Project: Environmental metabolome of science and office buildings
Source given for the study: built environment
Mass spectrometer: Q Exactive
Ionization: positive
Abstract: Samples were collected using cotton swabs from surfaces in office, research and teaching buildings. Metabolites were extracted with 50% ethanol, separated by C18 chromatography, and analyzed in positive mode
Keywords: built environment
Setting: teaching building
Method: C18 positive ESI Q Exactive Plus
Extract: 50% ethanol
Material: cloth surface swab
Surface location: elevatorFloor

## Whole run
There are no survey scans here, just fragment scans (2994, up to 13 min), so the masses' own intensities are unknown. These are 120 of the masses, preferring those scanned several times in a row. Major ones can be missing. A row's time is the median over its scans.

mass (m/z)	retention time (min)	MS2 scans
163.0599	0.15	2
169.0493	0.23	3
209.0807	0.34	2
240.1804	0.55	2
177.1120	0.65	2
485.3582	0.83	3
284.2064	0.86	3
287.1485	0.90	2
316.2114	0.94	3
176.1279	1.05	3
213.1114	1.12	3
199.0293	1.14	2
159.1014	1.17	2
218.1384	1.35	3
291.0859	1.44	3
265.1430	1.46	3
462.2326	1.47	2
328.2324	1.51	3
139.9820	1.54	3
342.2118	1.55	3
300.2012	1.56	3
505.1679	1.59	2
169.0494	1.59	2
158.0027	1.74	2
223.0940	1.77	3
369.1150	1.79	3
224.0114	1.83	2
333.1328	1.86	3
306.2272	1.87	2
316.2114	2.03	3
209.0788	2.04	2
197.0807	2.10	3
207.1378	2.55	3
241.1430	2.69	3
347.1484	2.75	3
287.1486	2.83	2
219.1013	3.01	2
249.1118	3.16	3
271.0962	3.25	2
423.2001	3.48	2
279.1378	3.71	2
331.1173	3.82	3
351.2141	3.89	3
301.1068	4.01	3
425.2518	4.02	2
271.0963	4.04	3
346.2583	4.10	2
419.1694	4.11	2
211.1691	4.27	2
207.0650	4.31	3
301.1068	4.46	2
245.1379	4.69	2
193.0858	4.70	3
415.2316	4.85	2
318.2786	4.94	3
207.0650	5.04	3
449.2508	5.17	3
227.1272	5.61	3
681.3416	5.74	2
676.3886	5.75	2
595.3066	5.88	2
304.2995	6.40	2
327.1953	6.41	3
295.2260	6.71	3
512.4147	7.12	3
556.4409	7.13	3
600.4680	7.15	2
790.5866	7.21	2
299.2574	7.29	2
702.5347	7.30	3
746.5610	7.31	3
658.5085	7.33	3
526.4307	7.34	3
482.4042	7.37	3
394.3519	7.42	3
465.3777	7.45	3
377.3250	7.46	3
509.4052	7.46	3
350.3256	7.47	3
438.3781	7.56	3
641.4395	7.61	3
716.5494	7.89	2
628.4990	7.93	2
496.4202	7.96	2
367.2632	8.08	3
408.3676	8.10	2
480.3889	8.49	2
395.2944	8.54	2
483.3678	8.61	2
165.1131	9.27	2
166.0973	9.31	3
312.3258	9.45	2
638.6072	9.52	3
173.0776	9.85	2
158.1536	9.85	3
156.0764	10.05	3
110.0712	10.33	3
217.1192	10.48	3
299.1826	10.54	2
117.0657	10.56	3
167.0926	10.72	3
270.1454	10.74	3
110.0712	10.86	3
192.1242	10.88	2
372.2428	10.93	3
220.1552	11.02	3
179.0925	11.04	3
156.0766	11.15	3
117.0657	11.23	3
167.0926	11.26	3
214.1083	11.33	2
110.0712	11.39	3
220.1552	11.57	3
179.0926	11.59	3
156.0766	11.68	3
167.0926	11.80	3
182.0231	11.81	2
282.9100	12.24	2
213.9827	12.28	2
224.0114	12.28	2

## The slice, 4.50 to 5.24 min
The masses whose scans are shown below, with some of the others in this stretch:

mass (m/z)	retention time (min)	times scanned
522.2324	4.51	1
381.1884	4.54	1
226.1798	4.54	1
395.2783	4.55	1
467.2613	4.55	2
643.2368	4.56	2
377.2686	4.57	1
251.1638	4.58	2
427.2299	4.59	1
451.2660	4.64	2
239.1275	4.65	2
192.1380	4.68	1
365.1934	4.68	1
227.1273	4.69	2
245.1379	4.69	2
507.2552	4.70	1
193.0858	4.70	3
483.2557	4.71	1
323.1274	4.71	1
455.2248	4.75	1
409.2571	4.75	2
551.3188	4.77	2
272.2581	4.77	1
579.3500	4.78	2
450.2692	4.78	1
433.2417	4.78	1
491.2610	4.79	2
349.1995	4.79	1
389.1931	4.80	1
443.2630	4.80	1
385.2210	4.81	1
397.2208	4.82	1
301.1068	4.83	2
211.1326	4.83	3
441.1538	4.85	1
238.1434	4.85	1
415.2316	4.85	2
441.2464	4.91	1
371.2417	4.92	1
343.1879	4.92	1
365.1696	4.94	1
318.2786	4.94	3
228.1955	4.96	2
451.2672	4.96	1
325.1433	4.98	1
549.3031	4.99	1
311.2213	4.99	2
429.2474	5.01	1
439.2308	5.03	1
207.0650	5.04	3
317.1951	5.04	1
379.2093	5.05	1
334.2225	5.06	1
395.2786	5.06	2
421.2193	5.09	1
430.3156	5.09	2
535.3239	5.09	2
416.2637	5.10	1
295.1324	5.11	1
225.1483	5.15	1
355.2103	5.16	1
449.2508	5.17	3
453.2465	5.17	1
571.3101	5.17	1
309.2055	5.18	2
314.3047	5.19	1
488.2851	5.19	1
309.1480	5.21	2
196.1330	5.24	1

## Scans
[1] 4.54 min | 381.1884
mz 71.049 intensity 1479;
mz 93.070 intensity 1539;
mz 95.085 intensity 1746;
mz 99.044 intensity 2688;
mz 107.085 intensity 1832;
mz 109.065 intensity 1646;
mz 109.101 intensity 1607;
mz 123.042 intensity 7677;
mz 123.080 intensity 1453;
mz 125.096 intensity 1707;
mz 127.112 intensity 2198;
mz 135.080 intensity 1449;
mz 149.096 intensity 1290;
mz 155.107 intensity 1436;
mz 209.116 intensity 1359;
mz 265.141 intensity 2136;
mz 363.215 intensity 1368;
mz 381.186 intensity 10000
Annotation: Tentative composition C18H30NaO7+. This ion alone may not settle the call. Estimated probability 0.76.
Annotated peaks:
m/z 71.049 C4H7O+
m/z 93.070 C7H9+
m/z 95.085 C7H11+
m/z 99.044 C5H7O2+
m/z 107.085 C8H11+
m/z 109.065 C7H9O+
m/z 109.101 C8H13+
m/z 123.042 C5H8NaO2+
m/z 123.080 C8H11O+
m/z 125.096 C8H13O+
m/z 127.112 C8H15O+
m/z 135.080 C9H11O+
m/z 149.096 C10H13O+
m/z 155.107 C9H15O2+
m/z 209.116 C12H17O3+
m/z 265.141 C13H22NaO4+
m/z 381.186 C18H30NaO7+ precursor

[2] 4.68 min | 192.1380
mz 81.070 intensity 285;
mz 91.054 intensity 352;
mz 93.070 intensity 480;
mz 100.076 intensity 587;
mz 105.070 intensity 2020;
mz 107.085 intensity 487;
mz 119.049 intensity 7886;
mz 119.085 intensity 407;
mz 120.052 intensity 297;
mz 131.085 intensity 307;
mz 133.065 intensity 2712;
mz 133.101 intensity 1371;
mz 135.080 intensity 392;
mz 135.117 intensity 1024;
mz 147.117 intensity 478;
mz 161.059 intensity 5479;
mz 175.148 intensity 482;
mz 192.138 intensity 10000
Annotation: Composition C12H18NO+; not identified further. Estimated probability 1.00.
Annotated peaks:
m/z 91.054 C7H7+
m/z 93.070 C7H9+ (C5H9NO lost)
m/z 100.076 C5H10NO+ (C7H8 lost)
m/z 105.070 C8H9+ (C4H9NO lost)
m/z 107.085 C8H11+ (C4H7NO lost)
m/z 119.049 C8H7O+ (C4H11N lost)
m/z 119.085 C9H11+ (C3H7NO lost)
m/z 133.065 C9H9O+ (C3H9N lost)
m/z 133.101 C10H13+ (C2H5NO lost)
m/z 135.080 C9H11O+ (C3H7N lost)
m/z 135.117 C10H15+ (C2H3NO lost)
m/z 147.117 C11H15+ (CH3NO lost)
m/z 192.138 C12H18NO+ precursor

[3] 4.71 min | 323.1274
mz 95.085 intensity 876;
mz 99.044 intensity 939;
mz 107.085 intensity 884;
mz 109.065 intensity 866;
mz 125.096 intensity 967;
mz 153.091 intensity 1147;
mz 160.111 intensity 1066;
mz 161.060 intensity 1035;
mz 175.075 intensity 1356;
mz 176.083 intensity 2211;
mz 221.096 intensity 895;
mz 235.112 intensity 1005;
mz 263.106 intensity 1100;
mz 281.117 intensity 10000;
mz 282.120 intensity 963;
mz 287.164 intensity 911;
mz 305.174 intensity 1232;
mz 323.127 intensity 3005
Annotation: Composition C20H19O4+; not identified further. Estimated probability 0.99.
Annotated peaks:
m/z 95.085 C7H11+
m/z 99.044 C5H7O2+
m/z 107.085 C8H11+
m/z 109.065 C7H9O+
m/z 125.096 C8H13O+
m/z 153.091 C9H13O2+
m/z 161.060 C10H9O2+
m/z 175.075 C11H11O2+
m/z 176.083 C11H12O2+•
m/z 221.096 C16H13O+
m/z 235.112 C17H15O+ (C3H4O3 lost)
m/z 263.106 C18H15O2+ (C2H4O2 lost)
m/z 281.117 C18H17O3+ (C2H2O lost)
m/z 323.127 C20H19O4+ precursor

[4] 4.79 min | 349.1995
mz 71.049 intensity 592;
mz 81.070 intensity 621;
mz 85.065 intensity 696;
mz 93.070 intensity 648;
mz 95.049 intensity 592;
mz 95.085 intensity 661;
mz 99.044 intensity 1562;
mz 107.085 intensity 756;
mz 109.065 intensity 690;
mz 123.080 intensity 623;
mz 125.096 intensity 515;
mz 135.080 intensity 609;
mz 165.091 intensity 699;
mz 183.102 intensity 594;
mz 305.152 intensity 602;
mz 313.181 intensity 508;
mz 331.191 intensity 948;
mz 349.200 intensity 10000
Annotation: Composition C20H29O5+; not identified further. Estimated probability 0.99.
Annotated peaks:
m/z 71.049 C4H7O+
m/z 81.070 C6H9+
m/z 85.065 C5H9O+
m/z 93.070 C7H9+
m/z 95.049 C6H7O+
m/z 95.085 C7H11+
m/z 99.044 C5H7O2+
m/z 107.085 C8H11+
m/z 109.065 C7H9O+
m/z 123.080 C8H11O+
m/z 125.096 C8H13O+
m/z 135.080 C9H11O+
m/z 165.091 C10H13O2+
m/z 183.102 C10H15O3+
m/z 331.191 C20H27O4+ (H2O lost)
m/z 349.200 C20H29O5+ precursor

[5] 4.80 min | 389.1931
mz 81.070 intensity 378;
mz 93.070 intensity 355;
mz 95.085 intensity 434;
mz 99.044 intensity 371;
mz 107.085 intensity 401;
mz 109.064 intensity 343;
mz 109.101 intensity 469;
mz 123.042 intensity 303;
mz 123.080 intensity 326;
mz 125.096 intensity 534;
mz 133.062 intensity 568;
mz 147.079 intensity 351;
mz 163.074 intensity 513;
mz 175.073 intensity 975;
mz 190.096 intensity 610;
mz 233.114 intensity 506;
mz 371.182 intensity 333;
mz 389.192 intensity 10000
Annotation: Tentative composition C20H30NaO6+. Estimated probability 0.56.
Annotated peaks:
m/z 81.070 C6H9+
m/z 93.070 C7H9+
m/z 95.085 C7H11+
m/z 99.044 C5H7O2+
m/z 107.085 C8H11+
m/z 109.064 C7H9O+
m/z 109.101 C8H13+
m/z 123.042 C5H8NaO2+
m/z 123.080 C8H11O+
m/z 125.096 C8H13O+
m/z 133.062 C7H10NaO+
m/z 147.079 C8H12NaO+
m/z 163.074 C8H12NaO2+
m/z 175.073 C9H12NaO2+
m/z 233.114 C12H18NaO3+
m/z 371.182 C20H28NaO5+ (H2O lost)
m/z 389.192 C20H30NaO6+ precursor

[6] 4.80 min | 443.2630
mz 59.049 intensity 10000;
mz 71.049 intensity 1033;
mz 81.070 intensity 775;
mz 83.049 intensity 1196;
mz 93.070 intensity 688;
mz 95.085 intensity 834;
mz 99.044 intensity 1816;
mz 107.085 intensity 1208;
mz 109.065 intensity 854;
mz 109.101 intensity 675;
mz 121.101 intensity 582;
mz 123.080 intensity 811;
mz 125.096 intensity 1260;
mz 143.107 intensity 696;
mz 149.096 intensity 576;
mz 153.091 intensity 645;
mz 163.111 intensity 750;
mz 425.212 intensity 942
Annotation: Composition C23H39O8+; not identified further. Estimated probability 0.95.
Annotated peaks:
m/z 59.049 C3H7O+
m/z 71.049 C4H7O+
m/z 81.070 C6H9+
m/z 83.049 C5H7O+
m/z 93.070 C7H9+
m/z 95.085 C7H11+
m/z 99.044 C5H7O2+
m/z 107.085 C8H11+
m/z 109.065 C7H9O+
m/z 109.101 C8H13+
m/z 121.101 C9H13+
m/z 123.080 C8H11O+
m/z 125.096 C8H13O+
m/z 143.107 C8H15O2+
m/z 149.096 C10H13O+
m/z 153.091 C9H13O2+
m/z 163.111 C11H15O+

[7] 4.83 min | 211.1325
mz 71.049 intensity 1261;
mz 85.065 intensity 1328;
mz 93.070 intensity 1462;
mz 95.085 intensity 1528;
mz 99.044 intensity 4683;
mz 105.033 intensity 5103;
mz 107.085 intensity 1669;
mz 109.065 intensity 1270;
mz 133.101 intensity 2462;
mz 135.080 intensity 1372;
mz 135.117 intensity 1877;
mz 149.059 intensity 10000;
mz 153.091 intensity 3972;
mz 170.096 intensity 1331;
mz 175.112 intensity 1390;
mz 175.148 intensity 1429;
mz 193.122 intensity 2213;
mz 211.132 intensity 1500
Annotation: Composition C12H19O3+; not identified further. Estimated probability 1.00.
Annotated peaks:
m/z 71.049 C4H7O+
m/z 85.065 C5H9O+
m/z 93.070 C7H9+
m/z 95.085 C7H11+
m/z 99.044 C5H7O2+
m/z 105.033 C7H5O+
m/z 107.085 C8H11+
m/z 109.065 C7H9O+
m/z 133.101 C10H13+ (C2H6O3 lost)
m/z 135.080 C9H11O+ (C3H8O2 lost)
m/z 135.117 C10H15+ (C2H4O3 lost)
m/z 149.059 C9H9O2+
m/z 153.091 C9H13O2+ (C3H6O lost)
m/z 175.112 C12H15O+ (2 H2O lost)
m/z 193.122 C12H17O2+ (H2O lost)
m/z 211.132 C12H19O3+ precursor

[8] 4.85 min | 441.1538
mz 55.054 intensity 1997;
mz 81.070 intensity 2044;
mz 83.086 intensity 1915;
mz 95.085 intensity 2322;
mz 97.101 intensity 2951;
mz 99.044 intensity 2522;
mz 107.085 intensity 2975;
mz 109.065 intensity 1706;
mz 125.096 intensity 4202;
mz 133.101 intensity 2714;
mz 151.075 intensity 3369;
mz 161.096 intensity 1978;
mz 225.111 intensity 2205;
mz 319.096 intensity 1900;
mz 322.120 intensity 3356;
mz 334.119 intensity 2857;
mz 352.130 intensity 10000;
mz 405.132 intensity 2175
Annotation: Best formula C24H24O8 as [M+H]+; not identified further.
Annotated peaks:
m/z 55.054 C4H7+
m/z 81.070 C6H9+
m/z 83.086 C6H11+
m/z 95.085 C7H11+
m/z 97.101 C7H13+
m/z 99.044 C5H7O2+
m/z 107.085 C8H11+
m/z 109.065 C7H9O+
m/z 125.096 C8H13O+
m/z 133.101 C10H13+
m/z 151.075 C9H11O2+
m/z 161.096 C11H13O+
m/z 319.096 C20H15O4+
m/z 322.120 C20H18O4+•
m/z 334.119 C21H18O4+•
m/z 352.130 C21H20O5+•
m/z 405.132 C24H21O6+ (2 H2O lost)

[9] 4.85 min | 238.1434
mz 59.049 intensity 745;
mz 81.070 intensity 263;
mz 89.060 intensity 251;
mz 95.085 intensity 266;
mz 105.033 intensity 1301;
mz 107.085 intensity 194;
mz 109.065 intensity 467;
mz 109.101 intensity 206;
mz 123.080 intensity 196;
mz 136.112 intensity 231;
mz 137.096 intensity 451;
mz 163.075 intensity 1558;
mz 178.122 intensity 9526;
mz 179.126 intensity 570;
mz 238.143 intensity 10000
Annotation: Composition C13H20NO3+; not identified further. Estimated probability 1.00.
Annotated peaks:
m/z 59.049 C3H7O+
m/z 105.033 C7H5O+
m/z 109.065 C7H9O+
m/z 137.096 C9H13O+
m/z 163.075 C10H11O2+ (C3H9NO lost)
m/z 178.122 C11H16NO+ (C2H4O2 lost)
m/z 238.143 C13H20NO3+ precursor

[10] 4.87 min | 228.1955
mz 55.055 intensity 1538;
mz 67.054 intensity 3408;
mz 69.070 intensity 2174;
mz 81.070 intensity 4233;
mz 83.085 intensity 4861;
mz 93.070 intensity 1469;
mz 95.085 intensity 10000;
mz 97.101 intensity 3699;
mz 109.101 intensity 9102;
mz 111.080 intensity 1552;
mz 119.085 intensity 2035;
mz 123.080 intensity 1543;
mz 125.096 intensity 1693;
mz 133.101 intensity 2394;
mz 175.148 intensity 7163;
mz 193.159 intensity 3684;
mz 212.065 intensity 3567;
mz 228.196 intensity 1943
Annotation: Composition C13H26NO2+; not identified further. Estimated probability 1.00. Class: Fatty Acyls.
Annotated peaks:
m/z 55.055 C4H7+
m/z 67.054 C5H7+
m/z 69.070 C5H9+
m/z 81.070 C6H9+
m/z 83.085 C6H11+
m/z 93.070 C7H9+
m/z 95.085 C7H11+
m/z 97.101 C7H13+
m/z 109.101 C8H13+
m/z 111.080 C7H11O+
m/z 119.085 C9H11+
m/z 123.080 C8H11O+
m/z 125.096 C8H13O+
m/z 133.101 C10H13+
m/z 175.148 C13H19+ (2 H2O + NH3 lost)
m/z 193.159 C13H21O+ (H2O + NH3 lost)
m/z 228.196 C13H26NO2+ precursor

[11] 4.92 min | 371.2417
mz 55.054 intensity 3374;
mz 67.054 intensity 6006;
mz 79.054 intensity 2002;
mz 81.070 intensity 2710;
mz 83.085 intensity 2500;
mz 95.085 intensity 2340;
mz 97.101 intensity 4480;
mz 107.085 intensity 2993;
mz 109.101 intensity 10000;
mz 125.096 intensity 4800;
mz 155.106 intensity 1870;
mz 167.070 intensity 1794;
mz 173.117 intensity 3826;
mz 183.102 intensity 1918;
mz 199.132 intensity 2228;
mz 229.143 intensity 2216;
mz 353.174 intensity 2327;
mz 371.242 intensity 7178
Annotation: Likely formula C20H34O6 ([M+H]+, ion C20H35O6+). Estimated probability 0.80.
Annotated peaks:
m/z 55.054 C4H7+
m/z 67.054 C5H7+
m/z 79.054 C6H7+
m/z 81.070 C6H9+
m/z 83.085 C6H11+
m/z 95.085 C7H11+
m/z 97.101 C7H13+
m/z 107.085 C8H11+
m/z 109.101 C8H13+
m/z 125.096 C8H13O+
m/z 155.106 C9H15O2+
m/z 167.070 C9H11O3+
m/z 173.117 C9H17O3+
m/z 183.102 C10H15O3+
m/z 199.132 C11H19O3+
m/z 229.143 C12H21O4+
m/z 371.242 C20H35O6+ precursor

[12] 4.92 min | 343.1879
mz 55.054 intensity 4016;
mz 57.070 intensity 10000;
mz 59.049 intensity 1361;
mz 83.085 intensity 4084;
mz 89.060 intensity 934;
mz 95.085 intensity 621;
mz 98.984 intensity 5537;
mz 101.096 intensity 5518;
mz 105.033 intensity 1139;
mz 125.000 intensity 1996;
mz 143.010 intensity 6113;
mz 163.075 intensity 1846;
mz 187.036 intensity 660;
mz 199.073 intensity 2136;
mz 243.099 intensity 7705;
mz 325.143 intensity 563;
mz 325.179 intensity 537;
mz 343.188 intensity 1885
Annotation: Likely formula C14H31O7P ([M+H]+, ion C14H32O7P+). Estimated probability 0.94. Class: Organic phosphoric acids and derivatives.
Annotated peaks:
m/z 55.054 C4H7+
m/z 57.070 C4H9+
m/z 59.049 C3H7O+
m/z 83.085 C6H11+
m/z 89.060 C4H9O2+
m/z 95.085 C7H11+
m/z 98.984 H4O4P+
m/z 101.096 C6H13O+
m/z 105.033 C7H5O+
m/z 125.000 C2H6O4P+
m/z 143.010 C2H8O5P+
m/z 163.075 C10H11O2+
m/z 187.036 C4H12O6P+
m/z 199.073 C6H16O5P+
m/z 243.099 C8H20O6P+
m/z 343.188 C14H32O7P+ precursor

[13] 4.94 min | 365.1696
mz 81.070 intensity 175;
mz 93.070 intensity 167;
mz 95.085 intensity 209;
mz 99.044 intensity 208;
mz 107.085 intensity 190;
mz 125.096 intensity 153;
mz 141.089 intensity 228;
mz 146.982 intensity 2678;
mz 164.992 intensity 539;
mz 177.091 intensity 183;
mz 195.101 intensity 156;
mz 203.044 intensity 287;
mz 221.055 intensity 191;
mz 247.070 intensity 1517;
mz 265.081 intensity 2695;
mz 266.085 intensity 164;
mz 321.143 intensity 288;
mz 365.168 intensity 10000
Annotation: Elutes with scan 12, and together they fit one molecule, C14H31O7P, as [M+H]+ there and [M+Na]+ here. Likely bis(2-butoxyethyl) 2-hydroxyethyl phosphate, CCCCOCCOP(=O)(OCCO)OCCOCCCC (C14H31O7P, [M+Na]+). Estimated probability 0.71. Class: Organic phosphoric acids and derivatives.
Structure candidates for C14H31O7P [M+Na]+, most likely first:
71% bis(2-butoxyethyl) 2-hydroxyethyl phosphate, CCCCOCCOP(=O)(OCCO)OCCOCCCC
29% something else
Annotated peaks:
m/z 81.070 C6H9+
m/z 93.070 C7H9+
m/z 95.085 C7H11+
m/z 99.044 C5H7O2+
m/z 107.085 C8H11+
m/z 125.096 C8H13O+
m/z 141.089 C6H14NaO2+
m/z 146.982 C2H5NaO4P+
m/z 164.992 C2H7NaO5P+
m/z 177.091 C11H13O2+
m/z 195.101 C11H15O3+
m/z 203.044 C6H13NaO4P+
m/z 221.055 C6H15NaO5P+
m/z 247.070 C8H17NaO5P+
m/z 265.081 C8H19NaO6P+
m/z 321.143 C12H27NaO6P+ (C2H4O lost)
m/z 365.168 C14H31NaO7P+ precursor

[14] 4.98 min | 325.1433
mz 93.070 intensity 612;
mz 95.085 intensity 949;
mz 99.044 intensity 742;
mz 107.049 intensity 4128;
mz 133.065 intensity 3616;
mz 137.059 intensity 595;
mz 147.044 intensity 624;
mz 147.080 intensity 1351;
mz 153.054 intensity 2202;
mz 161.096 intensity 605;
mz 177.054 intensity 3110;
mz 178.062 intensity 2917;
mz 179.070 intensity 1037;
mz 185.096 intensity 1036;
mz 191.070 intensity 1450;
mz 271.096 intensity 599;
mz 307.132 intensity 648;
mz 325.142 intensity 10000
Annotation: Composition C20H21O4+; not identified further. Estimated probability 0.99.
Annotated peaks:
m/z 93.070 C7H9+
m/z 95.085 C7H11+
m/z 99.044 C5H7O2+
m/z 107.049 C7H7O+
m/z 133.065 C9H9O+
m/z 137.059 C8H9O2+
m/z 147.044 C9H7O2+
m/z 147.080 C10H11O+
m/z 153.054 C8H9O3+
m/z 161.096 C11H13O+
m/z 177.054 C10H9O3+
m/z 178.062 C10H10O3+•
m/z 179.070 C10H11O3+
m/z 185.096 C13H13O+
m/z 191.070 C11H11O3+
m/z 271.096 C16H15O4+ (C4H6 lost)
m/z 307.132 C20H19O3+ (H2O lost)
m/z 325.142 C20H21O4+ precursor

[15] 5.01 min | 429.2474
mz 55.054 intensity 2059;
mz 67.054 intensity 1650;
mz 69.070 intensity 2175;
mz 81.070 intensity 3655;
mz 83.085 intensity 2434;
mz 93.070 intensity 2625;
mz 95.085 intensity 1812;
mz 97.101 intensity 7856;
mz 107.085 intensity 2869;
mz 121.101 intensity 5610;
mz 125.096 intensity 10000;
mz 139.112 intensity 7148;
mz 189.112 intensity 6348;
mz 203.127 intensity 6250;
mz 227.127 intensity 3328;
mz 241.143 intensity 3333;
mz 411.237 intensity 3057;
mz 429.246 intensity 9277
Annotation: Composition C22H37O8+; not identified further. Estimated probability 0.98.
Annotated peaks:
m/z 55.054 C4H7+
m/z 67.054 C5H7+
m/z 69.070 C5H9+
m/z 81.070 C6H9+
m/z 83.085 C6H11+
m/z 93.070 C7H9+
m/z 95.085 C7H11+
m/z 97.101 C7H13+
m/z 107.085 C8H11+
m/z 121.101 C9H13+
m/z 125.096 C8H13O+
m/z 139.112 C9H15O+
m/z 189.112 C9H17O4+
m/z 203.127 C10H19O4+
m/z 227.127 C12H19O4+
m/z 241.143 C13H21O4+
m/z 411.237 C22H35O7+ (H2O lost)
m/z 429.246 C22H37O8+ precursor

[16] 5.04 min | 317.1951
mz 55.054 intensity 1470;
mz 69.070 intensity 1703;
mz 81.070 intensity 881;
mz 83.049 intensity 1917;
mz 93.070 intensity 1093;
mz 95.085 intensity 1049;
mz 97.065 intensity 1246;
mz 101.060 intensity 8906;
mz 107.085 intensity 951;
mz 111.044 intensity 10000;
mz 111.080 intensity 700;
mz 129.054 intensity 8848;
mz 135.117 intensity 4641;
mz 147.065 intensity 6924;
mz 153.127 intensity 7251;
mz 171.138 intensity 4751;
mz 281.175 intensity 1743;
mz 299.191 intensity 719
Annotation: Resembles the [M+H]+ spectrum of 3-hydroxydecanoyl glutamic acid (CCCCCCCC(O)CC(=O)NC(CCC(=O)O)C(=O)O, m/z 318.1911); the precursor differs by +CH -N. Likely C16H28O6, observed as [M+H]+. The formula is firmer than the structure.
Annotated peaks:
m/z 55.054 C4H7+
m/z 69.070 C5H9+
m/z 81.070 C6H9+
m/z 83.049 C5H7O+
m/z 93.070 C7H9+
m/z 95.085 C7H11+
m/z 97.065 C6H9O+
m/z 101.060 C5H9O2+
m/z 107.085 C8H11+
m/z 129.054 C6H9O3+
m/z 135.117 C10H15+
m/z 147.065 C6H11O4+
m/z 153.127 C10H17O+
m/z 281.175 C16H25O4+ (2 H2O lost)

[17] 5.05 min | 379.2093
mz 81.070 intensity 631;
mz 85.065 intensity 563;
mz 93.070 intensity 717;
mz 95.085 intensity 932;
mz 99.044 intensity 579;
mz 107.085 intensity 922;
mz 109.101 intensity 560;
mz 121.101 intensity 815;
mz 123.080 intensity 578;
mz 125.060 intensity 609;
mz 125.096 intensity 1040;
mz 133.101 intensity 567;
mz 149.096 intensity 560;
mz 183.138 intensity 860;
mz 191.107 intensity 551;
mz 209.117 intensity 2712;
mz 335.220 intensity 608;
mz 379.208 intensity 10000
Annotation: Tentative composition C19H32NaO6+. This ion alone may not settle the call. Estimated probability 0.80.
Annotated peaks:
m/z 81.070 C6H9+
m/z 85.065 C5H9O+
m/z 93.070 C7H9+
m/z 95.085 C7H11+
m/z 99.044 C5H7O2+
m/z 107.085 C8H11+
m/z 109.101 C8H13+
m/z 121.101 C9H13+
m/z 123.080 C8H11O+
m/z 125.060 C7H9O2+
m/z 125.096 C8H13O+
m/z 133.101 C10H13+
m/z 149.096 C10H13O+
m/z 183.138 C11H19O2+
m/z 191.107 C12H15O2+
m/z 209.117 C12H17O3+
m/z 335.220 C18H32NaO4+ (CO2 lost)
m/z 379.208 C19H32NaO6+ precursor

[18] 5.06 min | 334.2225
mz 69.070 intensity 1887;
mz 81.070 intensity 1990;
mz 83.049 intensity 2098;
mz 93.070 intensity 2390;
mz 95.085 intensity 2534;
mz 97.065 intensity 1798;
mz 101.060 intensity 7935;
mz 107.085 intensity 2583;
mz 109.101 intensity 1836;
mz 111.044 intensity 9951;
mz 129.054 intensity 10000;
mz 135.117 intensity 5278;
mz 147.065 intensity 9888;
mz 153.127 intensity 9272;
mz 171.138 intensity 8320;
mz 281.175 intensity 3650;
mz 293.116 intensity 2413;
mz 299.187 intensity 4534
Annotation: Appears at about the same time as scan 16, and the two masses fit one molecule, C16H28O6, as [M+H]+ there and [M+NH4]+ here. So this ion is probably C16H32NO6+.
Annotated peaks:
m/z 69.070 C5H9+
m/z 81.070 C6H9+
m/z 83.049 C5H7O+
m/z 93.070 C7H9+
m/z 95.085 C7H11+
m/z 97.065 C6H9O+
m/z 101.060 C5H9O2+
m/z 107.085 C8H11+
m/z 109.101 C8H13+
m/z 111.044 C6H7O2+
m/z 129.054 C6H9O3+
m/z 135.117 C10H15+
m/z 147.065 C6H11O4+
m/z 153.127 C10H17O+
m/z 171.138 C10H19O2+
m/z 281.175 C16H25O4+ (2 H2O + NH3 lost)

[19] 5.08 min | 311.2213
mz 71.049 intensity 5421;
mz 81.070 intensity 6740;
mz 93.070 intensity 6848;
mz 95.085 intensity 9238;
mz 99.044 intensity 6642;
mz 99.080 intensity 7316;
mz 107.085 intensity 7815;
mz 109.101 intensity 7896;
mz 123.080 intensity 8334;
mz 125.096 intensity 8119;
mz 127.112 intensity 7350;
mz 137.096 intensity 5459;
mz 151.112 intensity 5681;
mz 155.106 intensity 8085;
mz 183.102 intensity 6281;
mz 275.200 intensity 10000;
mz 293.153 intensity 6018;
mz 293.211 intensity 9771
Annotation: Composition C18H31O4+; not identified further. Estimated probability 1.00.
Annotated peaks:
m/z 71.049 C4H7O+
m/z 81.070 C6H9+
m/z 93.070 C7H9+
m/z 95.085 C7H11+
m/z 99.044 C5H7O2+
m/z 99.080 C6H11O+
m/z 107.085 C8H11+
m/z 109.101 C8H13+
m/z 123.080 C8H11O+
m/z 125.096 C8H13O+
m/z 127.112 C8H15O+
m/z 137.096 C9H13O+
m/z 151.112 C10H15O+
m/z 155.106 C9H15O2+
m/z 183.102 C10H15O3+
m/z 275.200 C18H27O2+ (2 H2O lost)
m/z 293.211 C18H29O3+ (H2O lost)

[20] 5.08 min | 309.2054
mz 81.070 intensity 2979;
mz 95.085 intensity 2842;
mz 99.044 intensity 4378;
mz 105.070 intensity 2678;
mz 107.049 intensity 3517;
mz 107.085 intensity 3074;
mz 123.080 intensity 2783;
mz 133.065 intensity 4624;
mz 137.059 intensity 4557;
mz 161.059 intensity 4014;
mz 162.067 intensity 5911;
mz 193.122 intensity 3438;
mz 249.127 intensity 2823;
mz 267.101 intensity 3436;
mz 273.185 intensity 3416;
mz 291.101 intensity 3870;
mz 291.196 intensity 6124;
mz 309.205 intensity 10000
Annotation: Tentative composition C18H29O4+. Estimated probability 0.81.
Annotated peaks:
m/z 81.070 C6H9+
m/z 95.085 C7H11+
m/z 99.044 C5H7O2+
m/z 105.070 C8H9+
m/z 107.049 C7H7O+
m/z 107.085 C8H11+
m/z 123.080 C8H11O+
m/z 133.065 C9H9O+
m/z 137.059 C8H9O2+
m/z 161.059 C10H9O2+
m/z 162.067 C10H10O2+•
m/z 193.122 C12H17O2+
m/z 273.185 C18H25O2+ (2 H2O lost)
m/z 291.196 C18H27O3+ (H2O lost)
m/z 309.205 C18H29O4+ precursor

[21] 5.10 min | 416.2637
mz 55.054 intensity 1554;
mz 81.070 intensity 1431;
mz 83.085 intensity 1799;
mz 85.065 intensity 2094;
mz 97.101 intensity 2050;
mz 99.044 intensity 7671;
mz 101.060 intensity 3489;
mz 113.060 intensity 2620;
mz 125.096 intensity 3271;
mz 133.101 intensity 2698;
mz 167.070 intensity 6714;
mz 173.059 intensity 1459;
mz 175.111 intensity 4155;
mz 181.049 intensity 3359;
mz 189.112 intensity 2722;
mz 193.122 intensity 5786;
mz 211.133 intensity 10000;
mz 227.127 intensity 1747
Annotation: Tentative composition C21H38NO7+. Estimated probability 0.88.
Annotated peaks:
m/z 55.054 C4H7+
m/z 81.070 C6H9+
m/z 83.085 C6H11+
m/z 85.065 C5H9O+
m/z 97.101 C7H13+
m/z 99.044 C5H7O2+
m/z 101.060 C5H9O2+
m/z 113.060 C6H9O2+
m/z 125.096 C8H13O+
m/z 133.101 C10H13+
m/z 167.070 C9H11O3+
m/z 173.059 C11H9O2+
m/z 175.111 C12H15O+
m/z 181.049 C9H9O4+
m/z 189.112 C9H17O4+
m/z 193.122 C12H17O2+
m/z 211.133 C12H19O3+
m/z 227.127 C12H19O4+

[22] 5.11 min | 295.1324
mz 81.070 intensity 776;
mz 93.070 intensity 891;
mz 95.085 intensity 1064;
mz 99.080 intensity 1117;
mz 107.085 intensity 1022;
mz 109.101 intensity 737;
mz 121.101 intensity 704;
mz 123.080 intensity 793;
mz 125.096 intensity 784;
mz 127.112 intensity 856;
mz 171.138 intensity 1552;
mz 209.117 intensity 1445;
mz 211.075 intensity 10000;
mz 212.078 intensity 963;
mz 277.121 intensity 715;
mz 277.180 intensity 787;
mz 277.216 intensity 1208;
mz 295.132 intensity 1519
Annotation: Tentative composition C19H19O3+. Estimated probability 0.56.
Annotated peaks:
m/z 81.070 C6H9+
m/z 93.070 C7H9+
m/z 95.085 C7H11+
m/z 99.080 C6H11O+
m/z 107.085 C8H11+
m/z 109.101 C8H13+
m/z 121.101 C9H13+
m/z 123.080 C8H11O+
m/z 125.096 C8H13O+
m/z 211.075 C14H11O2+ (C5H8O lost)
m/z 277.121 C19H17O2+ (H2O lost)
m/z 295.132 C19H19O3+ precursor

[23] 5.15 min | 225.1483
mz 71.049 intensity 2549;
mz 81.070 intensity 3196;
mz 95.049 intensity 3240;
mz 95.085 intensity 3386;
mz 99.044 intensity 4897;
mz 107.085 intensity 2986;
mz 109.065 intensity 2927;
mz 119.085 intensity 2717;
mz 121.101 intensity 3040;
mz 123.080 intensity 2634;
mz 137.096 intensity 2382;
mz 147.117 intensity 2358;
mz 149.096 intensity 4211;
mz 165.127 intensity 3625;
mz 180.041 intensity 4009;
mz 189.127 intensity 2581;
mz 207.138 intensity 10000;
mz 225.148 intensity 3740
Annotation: Composition C13H21O3+; not identified further. Estimated probability 1.00.
Annotated peaks:
m/z 71.049 C4H7O+
m/z 81.070 C6H9+
m/z 95.049 C6H7O+
m/z 95.085 C7H11+
m/z 99.044 C5H7O2+
m/z 107.085 C8H11+
m/z 109.065 C7H9O+
m/z 119.085 C9H11+
m/z 121.101 C9H13+
m/z 123.080 C8H11O+
m/z 137.096 C9H13O+ (C4H8O2 lost)
m/z 147.117 C11H15+ (C2H6O3 lost)
m/z 149.096 C10H13O+ (C3H8O2 lost)
m/z 165.127 C11H17O+ (C2H4O2 lost)
m/z 189.127 C13H17O+ (2 H2O lost)
m/z 207.138 C13H19O2+ (H2O lost)
m/z 225.148 C13H21O3+ precursor

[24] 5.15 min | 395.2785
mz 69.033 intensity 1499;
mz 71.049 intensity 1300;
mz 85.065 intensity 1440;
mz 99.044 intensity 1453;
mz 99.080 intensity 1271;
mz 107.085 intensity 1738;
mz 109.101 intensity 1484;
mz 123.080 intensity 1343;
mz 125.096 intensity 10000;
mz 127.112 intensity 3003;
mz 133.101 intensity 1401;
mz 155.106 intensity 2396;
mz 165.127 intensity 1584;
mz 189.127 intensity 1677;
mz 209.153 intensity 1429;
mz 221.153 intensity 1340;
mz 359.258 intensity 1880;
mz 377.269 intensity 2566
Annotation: Composition C23H39O5+; not identified further. Estimated probability 0.98.
Annotated peaks:
m/z 69.033 C4H5O+
m/z 71.049 C4H7O+
m/z 85.065 C5H9O+
m/z 99.044 C5H7O2+
m/z 99.080 C6H11O+
m/z 107.085 C8H11+
m/z 109.101 C8H13+
m/z 123.080 C8H11O+
m/z 125.096 C8H13O+
m/z 127.112 C8H15O+
m/z 133.101 C10H13+
m/z 155.106 C9H15O2+
m/z 165.127 C11H17O+
m/z 189.127 C13H17O+
m/z 209.153 C13H21O2+
m/z 221.153 C14H21O2+
m/z 359.258 C23H35O3+ (2 H2O lost)
m/z 377.269 C23H37O4+ (H2O lost)

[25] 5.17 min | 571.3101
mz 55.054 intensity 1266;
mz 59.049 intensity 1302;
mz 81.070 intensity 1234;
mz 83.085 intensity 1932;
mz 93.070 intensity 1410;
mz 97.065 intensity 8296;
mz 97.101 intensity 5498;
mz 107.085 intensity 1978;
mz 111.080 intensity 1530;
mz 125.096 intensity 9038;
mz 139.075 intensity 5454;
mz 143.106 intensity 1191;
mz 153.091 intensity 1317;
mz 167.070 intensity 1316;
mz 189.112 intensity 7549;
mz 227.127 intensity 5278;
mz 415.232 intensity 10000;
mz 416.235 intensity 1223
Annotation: Tentative composition C29H47O11+. Estimated probability 0.81.
Annotated peaks:
m/z 55.054 C4H7+
m/z 59.049 C3H7O+
m/z 81.070 C6H9+
m/z 83.085 C6H11+
m/z 93.070 C7H9+
m/z 97.065 C6H9O+
m/z 97.101 C7H13+
m/z 107.085 C8H11+
m/z 111.080 C7H11O+
m/z 125.096 C8H13O+
m/z 139.075 C8H11O2+
m/z 143.106 C8H15O2+
m/z 153.091 C9H13O2+
m/z 167.070 C9H11O3+
m/z 189.112 C9H17O4+
m/z 227.127 C12H19O4+
m/z 415.232 C21H35O8+

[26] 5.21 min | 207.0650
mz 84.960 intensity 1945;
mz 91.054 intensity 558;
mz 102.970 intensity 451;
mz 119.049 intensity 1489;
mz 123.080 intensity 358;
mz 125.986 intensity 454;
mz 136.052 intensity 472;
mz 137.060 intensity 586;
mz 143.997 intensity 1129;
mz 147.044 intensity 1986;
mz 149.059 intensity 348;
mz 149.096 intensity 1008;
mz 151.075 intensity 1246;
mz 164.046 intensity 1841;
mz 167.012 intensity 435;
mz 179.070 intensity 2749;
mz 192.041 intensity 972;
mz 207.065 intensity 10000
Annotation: Likely formula C11H10O4 ([M+H]+, ion C11H11O4+). Estimated probability 0.95.
Annotated peaks:
m/z 91.054 C7H7+
m/z 119.049 C8H7O+ (C3H4O3 lost)
m/z 123.080 C8H11O+ (C3O3 lost)
m/z 136.052 C8H8O2+•
m/z 137.060 C8H9O2+ (C3H2O2 lost)
m/z 147.044 C9H7O2+ (C2H4O2 lost)
m/z 149.059 C9H9O2+ (C2H2O2 lost)
m/z 151.075 C9H11O2+ (C2O2 lost)
m/z 164.046 C9H8O3+•
m/z 179.070 C10H11O3+ (CO lost)
m/z 192.041 C10H8O4+•
m/z 207.065 C11H11O4+ precursor

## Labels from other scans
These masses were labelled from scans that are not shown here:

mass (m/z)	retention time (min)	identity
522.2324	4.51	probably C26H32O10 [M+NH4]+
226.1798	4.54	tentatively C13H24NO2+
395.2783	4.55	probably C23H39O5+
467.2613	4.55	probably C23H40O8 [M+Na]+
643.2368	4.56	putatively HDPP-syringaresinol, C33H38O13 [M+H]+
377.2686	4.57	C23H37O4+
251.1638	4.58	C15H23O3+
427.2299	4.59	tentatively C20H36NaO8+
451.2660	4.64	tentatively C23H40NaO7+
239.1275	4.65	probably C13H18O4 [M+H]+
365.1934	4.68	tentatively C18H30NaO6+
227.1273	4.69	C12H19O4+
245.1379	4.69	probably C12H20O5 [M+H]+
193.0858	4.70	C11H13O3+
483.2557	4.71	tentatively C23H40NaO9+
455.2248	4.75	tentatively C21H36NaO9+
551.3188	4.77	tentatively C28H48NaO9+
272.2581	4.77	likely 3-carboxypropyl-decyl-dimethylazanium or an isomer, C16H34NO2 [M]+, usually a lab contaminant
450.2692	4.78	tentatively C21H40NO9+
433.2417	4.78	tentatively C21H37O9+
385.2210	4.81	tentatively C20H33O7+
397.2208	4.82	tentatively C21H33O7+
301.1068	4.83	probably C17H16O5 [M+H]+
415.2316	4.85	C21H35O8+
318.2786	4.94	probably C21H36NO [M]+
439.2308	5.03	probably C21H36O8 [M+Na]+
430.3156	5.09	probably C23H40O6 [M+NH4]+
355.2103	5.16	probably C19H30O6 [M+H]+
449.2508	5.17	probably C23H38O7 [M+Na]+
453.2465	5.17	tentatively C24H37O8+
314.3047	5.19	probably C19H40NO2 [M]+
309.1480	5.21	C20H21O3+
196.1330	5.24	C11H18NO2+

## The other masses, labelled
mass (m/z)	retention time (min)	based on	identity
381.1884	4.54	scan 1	tentatively C18H30NaO7+
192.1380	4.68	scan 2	C12H18NO+
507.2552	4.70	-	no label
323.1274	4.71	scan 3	C20H19O4+
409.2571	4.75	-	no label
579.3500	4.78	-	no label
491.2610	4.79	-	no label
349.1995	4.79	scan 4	C20H29O5+
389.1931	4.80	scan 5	tentatively C20H30NaO6+
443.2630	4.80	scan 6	C23H39O8+
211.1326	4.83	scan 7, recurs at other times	C12H19O3+ (perhaps background, or a peak's tail)
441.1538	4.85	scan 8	probably C24H24O8 [M+H]+
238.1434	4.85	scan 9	C13H20NO3+
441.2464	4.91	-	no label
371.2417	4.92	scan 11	probably C20H34O6 [M+H]+
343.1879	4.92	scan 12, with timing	probably [M+H]+ of the molecule that gives 365.1696 (likely bis(2-butoxyethyl) 2-hydroxyethyl phosphate), usually a lab contaminant
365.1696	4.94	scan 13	likely bis(2-butoxyethyl) 2-hydroxyethyl phosphate, C14H31O7P [M+Na]+, usually a lab contaminant
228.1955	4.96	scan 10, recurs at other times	C13H26NO2+ (perhaps background, or a peak's tail)
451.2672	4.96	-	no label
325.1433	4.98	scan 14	C20H21O4+
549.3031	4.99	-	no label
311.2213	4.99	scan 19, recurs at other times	C18H31O4+ (perhaps background, or a peak's tail)
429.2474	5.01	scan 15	C22H37O8+
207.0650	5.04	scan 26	probably C11H10O4 [M+H]+
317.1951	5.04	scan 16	probably C16H28O6 [M+H]+
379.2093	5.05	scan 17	tentatively C19H32NaO6+
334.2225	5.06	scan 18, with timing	probably [M+NH4]+ of the molecule that gives 317.1951 (C16H28O6)
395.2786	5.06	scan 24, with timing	probably [M+H-H2O]+ of the molecule that gives 430.3156 (C23H40O6)
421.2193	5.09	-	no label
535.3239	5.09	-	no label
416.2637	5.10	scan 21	tentatively C21H38NO7+
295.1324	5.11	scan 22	tentatively C19H19O3+
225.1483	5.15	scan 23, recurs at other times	C13H21O3+ (perhaps background, or a peak's tail)
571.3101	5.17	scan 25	tentatively C29H47O11+
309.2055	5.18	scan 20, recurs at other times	tentatively C18H29O4+ (perhaps background, or a peak's tail)
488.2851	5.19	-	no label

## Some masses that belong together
- At 4.94 min, 2 masses probably come from one molecule, likely bis(2-butoxyethyl) 2-hydroxyethyl phosphate (C14H31O7P), usually a lab contaminant: 365.1696 [M+Na]+ and 343.1879 [M+H]+.
- At 5.04 min, 2 masses probably come from one molecule, C16H28O6: 317.1951 [M+H]+ and 334.2225 [M+NH4]+.
- At 5.09 min, 2 masses probably come from one molecule, C23H40O6: 430.3156 [M+NH4]+ and 395.2786 [M+H-H2O]+.